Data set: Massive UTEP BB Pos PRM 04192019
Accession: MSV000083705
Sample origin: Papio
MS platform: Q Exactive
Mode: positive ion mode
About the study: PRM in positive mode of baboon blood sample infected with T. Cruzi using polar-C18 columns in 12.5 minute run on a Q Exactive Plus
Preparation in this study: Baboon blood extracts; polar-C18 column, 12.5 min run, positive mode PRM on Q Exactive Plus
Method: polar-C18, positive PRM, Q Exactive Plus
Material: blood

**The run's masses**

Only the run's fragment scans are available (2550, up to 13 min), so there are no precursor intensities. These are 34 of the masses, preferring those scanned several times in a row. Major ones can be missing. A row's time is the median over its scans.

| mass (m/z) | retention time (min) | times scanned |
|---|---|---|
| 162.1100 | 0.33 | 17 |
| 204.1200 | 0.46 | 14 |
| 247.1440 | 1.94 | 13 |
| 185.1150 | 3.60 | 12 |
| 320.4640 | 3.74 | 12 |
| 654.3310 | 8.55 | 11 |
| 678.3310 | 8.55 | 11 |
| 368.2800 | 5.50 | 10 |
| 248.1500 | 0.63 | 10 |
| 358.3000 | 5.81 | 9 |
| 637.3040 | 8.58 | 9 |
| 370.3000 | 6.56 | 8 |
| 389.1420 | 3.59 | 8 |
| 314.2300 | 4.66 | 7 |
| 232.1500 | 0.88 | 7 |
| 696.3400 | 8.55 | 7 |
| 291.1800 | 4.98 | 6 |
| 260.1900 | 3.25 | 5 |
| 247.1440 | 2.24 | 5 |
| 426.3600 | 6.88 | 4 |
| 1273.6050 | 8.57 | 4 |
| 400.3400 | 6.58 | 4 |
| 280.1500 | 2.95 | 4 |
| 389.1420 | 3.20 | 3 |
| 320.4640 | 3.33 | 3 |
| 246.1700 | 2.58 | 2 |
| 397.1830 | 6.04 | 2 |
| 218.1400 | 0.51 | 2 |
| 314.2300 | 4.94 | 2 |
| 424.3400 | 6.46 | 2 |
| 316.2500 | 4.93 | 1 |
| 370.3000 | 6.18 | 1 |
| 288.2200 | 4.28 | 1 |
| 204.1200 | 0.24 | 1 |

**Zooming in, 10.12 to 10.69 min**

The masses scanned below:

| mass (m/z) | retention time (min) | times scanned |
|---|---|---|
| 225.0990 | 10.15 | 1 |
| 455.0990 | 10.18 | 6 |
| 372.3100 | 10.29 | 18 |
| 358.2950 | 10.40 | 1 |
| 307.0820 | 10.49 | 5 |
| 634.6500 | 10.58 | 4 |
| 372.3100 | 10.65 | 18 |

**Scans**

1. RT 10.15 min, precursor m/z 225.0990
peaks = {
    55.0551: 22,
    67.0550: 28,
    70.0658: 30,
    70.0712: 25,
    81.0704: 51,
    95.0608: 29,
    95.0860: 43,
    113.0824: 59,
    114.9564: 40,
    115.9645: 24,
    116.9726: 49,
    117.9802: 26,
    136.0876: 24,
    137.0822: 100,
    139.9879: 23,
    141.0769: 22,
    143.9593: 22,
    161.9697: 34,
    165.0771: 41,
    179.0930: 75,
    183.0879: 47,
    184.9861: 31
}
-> Ion formula probably C9H13N4O3+. The call may need more than this one scan.
Assigned peaks:
  55.0551 = C4H7+ (loss of C5H6N4O3)
  67.0550 = C5H7+ (loss of C4H6N4O3)
  70.0658 = C4H8N+ (loss of C5H5N3O3)
  81.0704 = C6H9+ (loss of C3H4N4O3)
  95.0608 = C5H7N2+ (loss of C4H6N2O3)
  95.0860 = C7H11+ (loss of C2H2N4O3)
  113.0824 = C4H9N4+ (loss of C5H4O3)
  136.0876 = C7H10N3+ (loss of C2H3NO3)
  137.0822 = C6H9N4+ (loss of C3H4O3)
  141.0769 = C5H9N4O+ (loss of C4H4O2)
  165.0771 = C7H9N4O+ (loss of C2H4O2)
  179.0930 = C8H11N4O+ (loss of CH2O2)
  183.0879 = C7H11N4O2+ (loss of C2H2O)

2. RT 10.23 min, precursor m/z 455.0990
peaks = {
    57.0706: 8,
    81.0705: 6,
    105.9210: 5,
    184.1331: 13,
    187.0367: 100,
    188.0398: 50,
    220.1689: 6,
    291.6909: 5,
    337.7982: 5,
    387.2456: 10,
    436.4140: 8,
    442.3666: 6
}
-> Low-mass fragments fit 81.0705 C6H9+, 57.0706 C4H9+. No formula scored well. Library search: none.

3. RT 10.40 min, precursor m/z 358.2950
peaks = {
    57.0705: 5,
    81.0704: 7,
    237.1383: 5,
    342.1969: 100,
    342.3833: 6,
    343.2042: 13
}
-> Low-mass fragments fit 81.0704 C6H9+, 57.0705 C4H9+. No formula scored well. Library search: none.

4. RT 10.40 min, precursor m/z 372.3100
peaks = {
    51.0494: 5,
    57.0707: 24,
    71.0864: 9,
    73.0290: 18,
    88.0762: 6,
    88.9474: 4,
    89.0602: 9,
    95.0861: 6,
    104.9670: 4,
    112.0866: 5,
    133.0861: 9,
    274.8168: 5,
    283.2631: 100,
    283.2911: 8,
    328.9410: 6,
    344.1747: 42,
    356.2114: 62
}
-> Ion formula probably C21H42NO4+. This scan alone may not settle the call.
Assigned peaks:
  57.0707 = C4H9+
  71.0864 = C5H11+
  73.0290 = C3H5O2+
  88.0762 = C4H10NO+
  95.0861 = C7H11+
  283.2631 = C18H35O2+ (loss of C3H7NO2)

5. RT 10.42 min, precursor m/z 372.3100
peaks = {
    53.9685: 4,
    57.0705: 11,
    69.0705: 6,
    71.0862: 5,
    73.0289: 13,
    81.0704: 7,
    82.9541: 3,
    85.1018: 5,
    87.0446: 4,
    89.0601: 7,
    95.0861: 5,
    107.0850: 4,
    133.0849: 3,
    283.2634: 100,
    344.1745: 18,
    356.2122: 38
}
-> Ion formula probably C21H42NO4+. This scan alone may not settle the call.
Assigned peaks:
  57.0705 = C4H9+
  69.0705 = C5H9+
  71.0862 = C5H11+
  73.0289 = C3H5O2+
  81.0704 = C6H9+
  85.1018 = C6H13+
  95.0861 = C7H11+
  107.0850 = C8H11+
  283.2634 = C18H35O2+ (loss of C3H7NO2)

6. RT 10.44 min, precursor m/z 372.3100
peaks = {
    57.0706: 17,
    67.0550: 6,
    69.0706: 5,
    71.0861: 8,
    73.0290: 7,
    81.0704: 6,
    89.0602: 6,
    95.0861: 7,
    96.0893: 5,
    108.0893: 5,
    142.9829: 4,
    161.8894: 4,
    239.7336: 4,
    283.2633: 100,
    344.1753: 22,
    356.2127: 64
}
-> Ion formula probably C21H42NO4+. This scan alone may not settle the call.
Assigned peaks:
  57.0706 = C4H9+
  67.0550 = C5H7+
  69.0706 = C5H9+
  71.0861 = C5H11+
  73.0290 = C3H5O2+
  81.0704 = C6H9+
  95.0861 = C7H11+
  283.2633 = C18H35O2+ (loss of C3H7NO2)

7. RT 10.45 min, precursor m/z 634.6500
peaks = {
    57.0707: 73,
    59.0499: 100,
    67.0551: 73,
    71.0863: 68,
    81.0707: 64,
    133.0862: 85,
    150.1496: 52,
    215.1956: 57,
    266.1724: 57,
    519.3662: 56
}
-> Ion formula probably C42H84NO2+.
Assigned peaks:
  57.0707 = C4H9+
  59.0499 = C3H7O+
  67.0551 = C5H7+
  71.0863 = C5H11+
  81.0707 = C6H9+

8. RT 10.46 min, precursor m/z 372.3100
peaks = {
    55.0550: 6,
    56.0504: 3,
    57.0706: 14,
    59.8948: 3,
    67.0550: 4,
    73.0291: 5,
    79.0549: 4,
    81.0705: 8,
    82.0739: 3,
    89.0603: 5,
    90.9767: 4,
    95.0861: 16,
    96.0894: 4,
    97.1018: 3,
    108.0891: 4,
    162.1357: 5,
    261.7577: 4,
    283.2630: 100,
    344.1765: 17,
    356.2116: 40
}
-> Ion formula probably C21H42NO4+.
Assigned peaks:
  55.0550 = C4H7+
  57.0706 = C4H9+
  73.0291 = C3H5O2+
  81.0705 = C6H9+
  95.0861 = C7H11+
  283.2630 = C18H35O2+ (loss of C3H7NO2)

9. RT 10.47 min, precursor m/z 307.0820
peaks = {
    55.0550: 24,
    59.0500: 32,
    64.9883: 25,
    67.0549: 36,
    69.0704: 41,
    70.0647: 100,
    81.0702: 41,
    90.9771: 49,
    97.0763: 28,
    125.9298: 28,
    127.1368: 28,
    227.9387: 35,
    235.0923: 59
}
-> Low-mass fragments fit 97.0763 C5H9N2+, 81.0702 C6H9+, 70.0647 C4H8N+, 69.0704 C5H9+, 67.0549 C5H7+, 59.0500 C3H7O+, 55.0550 C4H7+. Often a marker: 70.0647 (proline immonium); isomers are possible. No formula scored well. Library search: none.

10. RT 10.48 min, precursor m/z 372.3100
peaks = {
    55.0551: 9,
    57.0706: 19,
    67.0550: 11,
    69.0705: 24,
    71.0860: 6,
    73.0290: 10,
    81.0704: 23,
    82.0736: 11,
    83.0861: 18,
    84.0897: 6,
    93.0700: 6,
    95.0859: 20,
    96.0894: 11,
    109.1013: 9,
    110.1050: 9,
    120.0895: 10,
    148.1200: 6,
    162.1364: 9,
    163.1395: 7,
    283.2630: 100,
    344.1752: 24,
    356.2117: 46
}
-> Ion formula probably C21H42NO4+.
Assigned peaks:
  55.0551 = C4H7+
  57.0706 = C4H9+
  67.0550 = C5H7+
  69.0705 = C5H9+
  71.0860 = C5H11+
  73.0290 = C3H5O2+
  81.0704 = C6H9+
  83.0861 = C6H11+
  93.0700 = C7H9+
  95.0859 = C7H11+
  109.1013 = C8H13+
  283.2630 = C18H35O2+ (loss of C3H7NO2)

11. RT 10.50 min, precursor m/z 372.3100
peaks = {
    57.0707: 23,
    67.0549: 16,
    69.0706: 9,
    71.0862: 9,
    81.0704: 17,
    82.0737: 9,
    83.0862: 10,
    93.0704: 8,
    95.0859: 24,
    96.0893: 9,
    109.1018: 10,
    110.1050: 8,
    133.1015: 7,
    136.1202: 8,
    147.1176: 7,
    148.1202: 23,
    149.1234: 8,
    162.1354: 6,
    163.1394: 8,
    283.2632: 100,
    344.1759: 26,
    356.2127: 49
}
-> Ion formula probably C21H42NO4+.
Assigned peaks:
  57.0707 = C4H9+
  67.0549 = C5H7+
  69.0706 = C5H9+
  71.0862 = C5H11+
  81.0704 = C6H9+
  83.0862 = C6H11+
  93.0704 = C7H9+
  95.0859 = C7H11+
  109.1018 = C8H13+
  133.1015 = C10H13+
  147.1176 = C11H15+
  283.2632 = C18H35O2+ (loss of C3H7NO2)

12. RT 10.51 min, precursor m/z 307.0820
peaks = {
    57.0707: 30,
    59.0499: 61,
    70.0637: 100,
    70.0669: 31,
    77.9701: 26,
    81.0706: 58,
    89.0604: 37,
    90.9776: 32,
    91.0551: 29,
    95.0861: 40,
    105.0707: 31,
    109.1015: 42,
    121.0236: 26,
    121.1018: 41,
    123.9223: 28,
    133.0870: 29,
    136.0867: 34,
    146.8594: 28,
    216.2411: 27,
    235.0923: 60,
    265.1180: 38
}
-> Ion formula probably C16H11N4O3+. The call may need more than this one scan.

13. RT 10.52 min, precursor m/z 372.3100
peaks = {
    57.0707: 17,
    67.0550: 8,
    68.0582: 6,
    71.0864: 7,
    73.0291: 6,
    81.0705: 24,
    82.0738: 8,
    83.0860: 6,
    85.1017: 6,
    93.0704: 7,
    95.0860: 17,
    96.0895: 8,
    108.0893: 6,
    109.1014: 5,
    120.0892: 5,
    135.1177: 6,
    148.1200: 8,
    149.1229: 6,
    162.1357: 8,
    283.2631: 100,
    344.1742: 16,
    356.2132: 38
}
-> Ion formula probably C21H42NO4+.
Assigned peaks:
  57.0707 = C4H9+
  67.0550 = C5H7+
  71.0864 = C5H11+
  73.0291 = C3H5O2+
  81.0705 = C6H9+
  83.0860 = C6H11+
  85.1017 = C6H13+
  93.0704 = C7H9+
  95.0860 = C7H11+
  109.1014 = C8H13+
  135.1177 = C10H15+
  283.2631 = C18H35O2+ (loss of C3H7NO2)

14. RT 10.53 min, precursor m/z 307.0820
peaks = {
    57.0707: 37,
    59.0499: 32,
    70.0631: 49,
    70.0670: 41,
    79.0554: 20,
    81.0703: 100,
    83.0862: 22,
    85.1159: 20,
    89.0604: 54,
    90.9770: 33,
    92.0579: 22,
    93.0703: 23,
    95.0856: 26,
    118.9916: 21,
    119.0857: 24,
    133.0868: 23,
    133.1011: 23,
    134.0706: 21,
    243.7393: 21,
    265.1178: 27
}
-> Low-mass fragments fit 119.0857 C9H11+, 95.0856 C7H11+, 93.0703 C7H9+, 89.0604 C4H9O2+, 83.0862 C6H11+, 81.0703 C6H9+, 79.0554 C6H7+, 59.0499 C3H7O+, 57.0707 C4H9+. Often a marker: 89.0604 (polyethylene glycol unit); isomers are possible. No formula scored well. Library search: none.

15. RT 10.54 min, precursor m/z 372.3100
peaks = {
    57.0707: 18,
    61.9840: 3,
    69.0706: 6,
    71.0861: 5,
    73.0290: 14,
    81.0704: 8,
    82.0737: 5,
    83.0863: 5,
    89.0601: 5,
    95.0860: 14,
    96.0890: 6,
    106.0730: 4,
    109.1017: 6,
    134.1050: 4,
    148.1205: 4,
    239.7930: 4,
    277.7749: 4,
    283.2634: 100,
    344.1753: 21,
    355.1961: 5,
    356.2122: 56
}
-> Ion formula probably C21H42NO4+. This scan alone may not settle the call.
Assigned peaks:
  57.0707 = C4H9+
  69.0706 = C5H9+
  71.0861 = C5H11+
  73.0290 = C3H5O2+
  81.0704 = C6H9+
  83.0863 = C6H11+
  95.0860 = C7H11+
  109.1017 = C8H13+
  283.2634 = C18H35O2+ (loss of C3H7NO2)

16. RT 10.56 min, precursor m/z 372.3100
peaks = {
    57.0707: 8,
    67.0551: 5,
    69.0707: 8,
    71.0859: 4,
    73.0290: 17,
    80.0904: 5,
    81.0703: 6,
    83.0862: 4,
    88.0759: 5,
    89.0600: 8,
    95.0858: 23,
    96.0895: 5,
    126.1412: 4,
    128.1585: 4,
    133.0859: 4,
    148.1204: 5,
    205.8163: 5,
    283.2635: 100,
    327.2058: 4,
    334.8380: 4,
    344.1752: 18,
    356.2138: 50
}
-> Ion formula probably C21H42NO4+.
Assigned peaks:
  57.0707 = C4H9+
  67.0551 = C5H7+
  69.0707 = C5H9+
  71.0859 = C5H11+
  73.0290 = C3H5O2+
  81.0703 = C6H9+
  83.0862 = C6H11+
  88.0759 = C4H10NO+
  95.0858 = C7H11+
  283.2635 = C18H35O2+ (loss of C3H7NO2)

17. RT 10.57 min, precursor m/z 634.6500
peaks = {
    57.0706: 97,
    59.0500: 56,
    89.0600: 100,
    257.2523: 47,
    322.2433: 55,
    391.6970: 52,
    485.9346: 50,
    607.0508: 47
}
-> Ion formula probably C42H84NO2+.
Assigned peaks:
  57.0706 = C4H9+
  59.0500 = C3H7O+

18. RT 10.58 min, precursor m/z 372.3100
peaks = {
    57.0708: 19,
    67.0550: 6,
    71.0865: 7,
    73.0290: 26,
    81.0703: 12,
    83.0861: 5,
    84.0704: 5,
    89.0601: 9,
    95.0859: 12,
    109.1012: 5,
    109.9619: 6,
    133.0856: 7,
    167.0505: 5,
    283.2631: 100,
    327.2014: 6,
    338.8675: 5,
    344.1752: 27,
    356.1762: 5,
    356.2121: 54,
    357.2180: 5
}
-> Ion formula probably C21H42NO4+.
Assigned peaks:
  57.0708 = C4H9+
  67.0550 = C5H7+
  71.0865 = C5H11+
  73.0290 = C3H5O2+
  81.0703 = C6H9+
  83.0861 = C6H11+
  95.0859 = C7H11+
  109.1012 = C8H13+
  283.2631 = C18H35O2+ (loss of C3H7NO2)

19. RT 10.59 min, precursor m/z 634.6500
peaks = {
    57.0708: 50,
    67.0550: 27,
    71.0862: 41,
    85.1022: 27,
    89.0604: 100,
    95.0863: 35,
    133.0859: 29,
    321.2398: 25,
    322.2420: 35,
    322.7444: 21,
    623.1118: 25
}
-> Ion formula probably C42H84NO2+.
Assigned peaks:
  57.0708 = C4H9+
  67.0550 = C5H7+
  71.0862 = C5H11+
  85.1022 = C6H13+
  95.0863 = C7H11+

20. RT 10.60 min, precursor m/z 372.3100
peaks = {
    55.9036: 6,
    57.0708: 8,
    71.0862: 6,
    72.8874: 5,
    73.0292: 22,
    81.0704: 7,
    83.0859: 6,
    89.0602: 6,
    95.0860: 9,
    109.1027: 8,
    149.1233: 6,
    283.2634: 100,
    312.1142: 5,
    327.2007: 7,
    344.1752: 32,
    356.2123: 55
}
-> Ion formula probably C21H42NO4+. This scan alone may not settle the call.
Assigned peaks:
  57.0708 = C4H9+
  71.0862 = C5H11+
  73.0292 = C3H5O2+
  81.0704 = C6H9+
  83.0859 = C6H11+
  95.0860 = C7H11+
  109.1027 = C8H13+
  283.2634 = C18H35O2+ (loss of C3H7NO2)

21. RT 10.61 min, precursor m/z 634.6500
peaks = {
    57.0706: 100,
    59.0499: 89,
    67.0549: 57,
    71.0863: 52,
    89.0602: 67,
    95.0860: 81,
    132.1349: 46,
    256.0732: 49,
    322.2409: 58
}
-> Ion formula probably C42H84NO2+.
Assigned peaks:
  57.0706 = C4H9+
  59.0499 = C3H7O+
  67.0549 = C5H7+
  71.0863 = C5H11+
  95.0860 = C7H11+

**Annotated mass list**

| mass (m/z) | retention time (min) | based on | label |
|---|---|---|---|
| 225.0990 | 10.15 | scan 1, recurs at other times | tentatively C9H13N4O3+ (perhaps background, or a peak's tail) |
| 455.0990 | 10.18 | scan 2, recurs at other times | not assigned (perhaps background, or a peak's tail) |
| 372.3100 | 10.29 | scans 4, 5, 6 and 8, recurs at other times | tentatively C21H42NO4+ (perhaps background, or a peak's tail) |
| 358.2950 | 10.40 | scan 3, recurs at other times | not assigned (perhaps background, or a peak's tail) |
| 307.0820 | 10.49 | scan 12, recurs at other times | tentatively C16H11N4O3+ (perhaps background, or a peak's tail) |
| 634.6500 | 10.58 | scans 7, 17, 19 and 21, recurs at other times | tentatively C42H84NO2+ (perhaps background, or a peak's tail) |
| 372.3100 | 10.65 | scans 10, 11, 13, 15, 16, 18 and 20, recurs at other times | tentatively C21H42NO4+ (perhaps background, or a peak's tail) |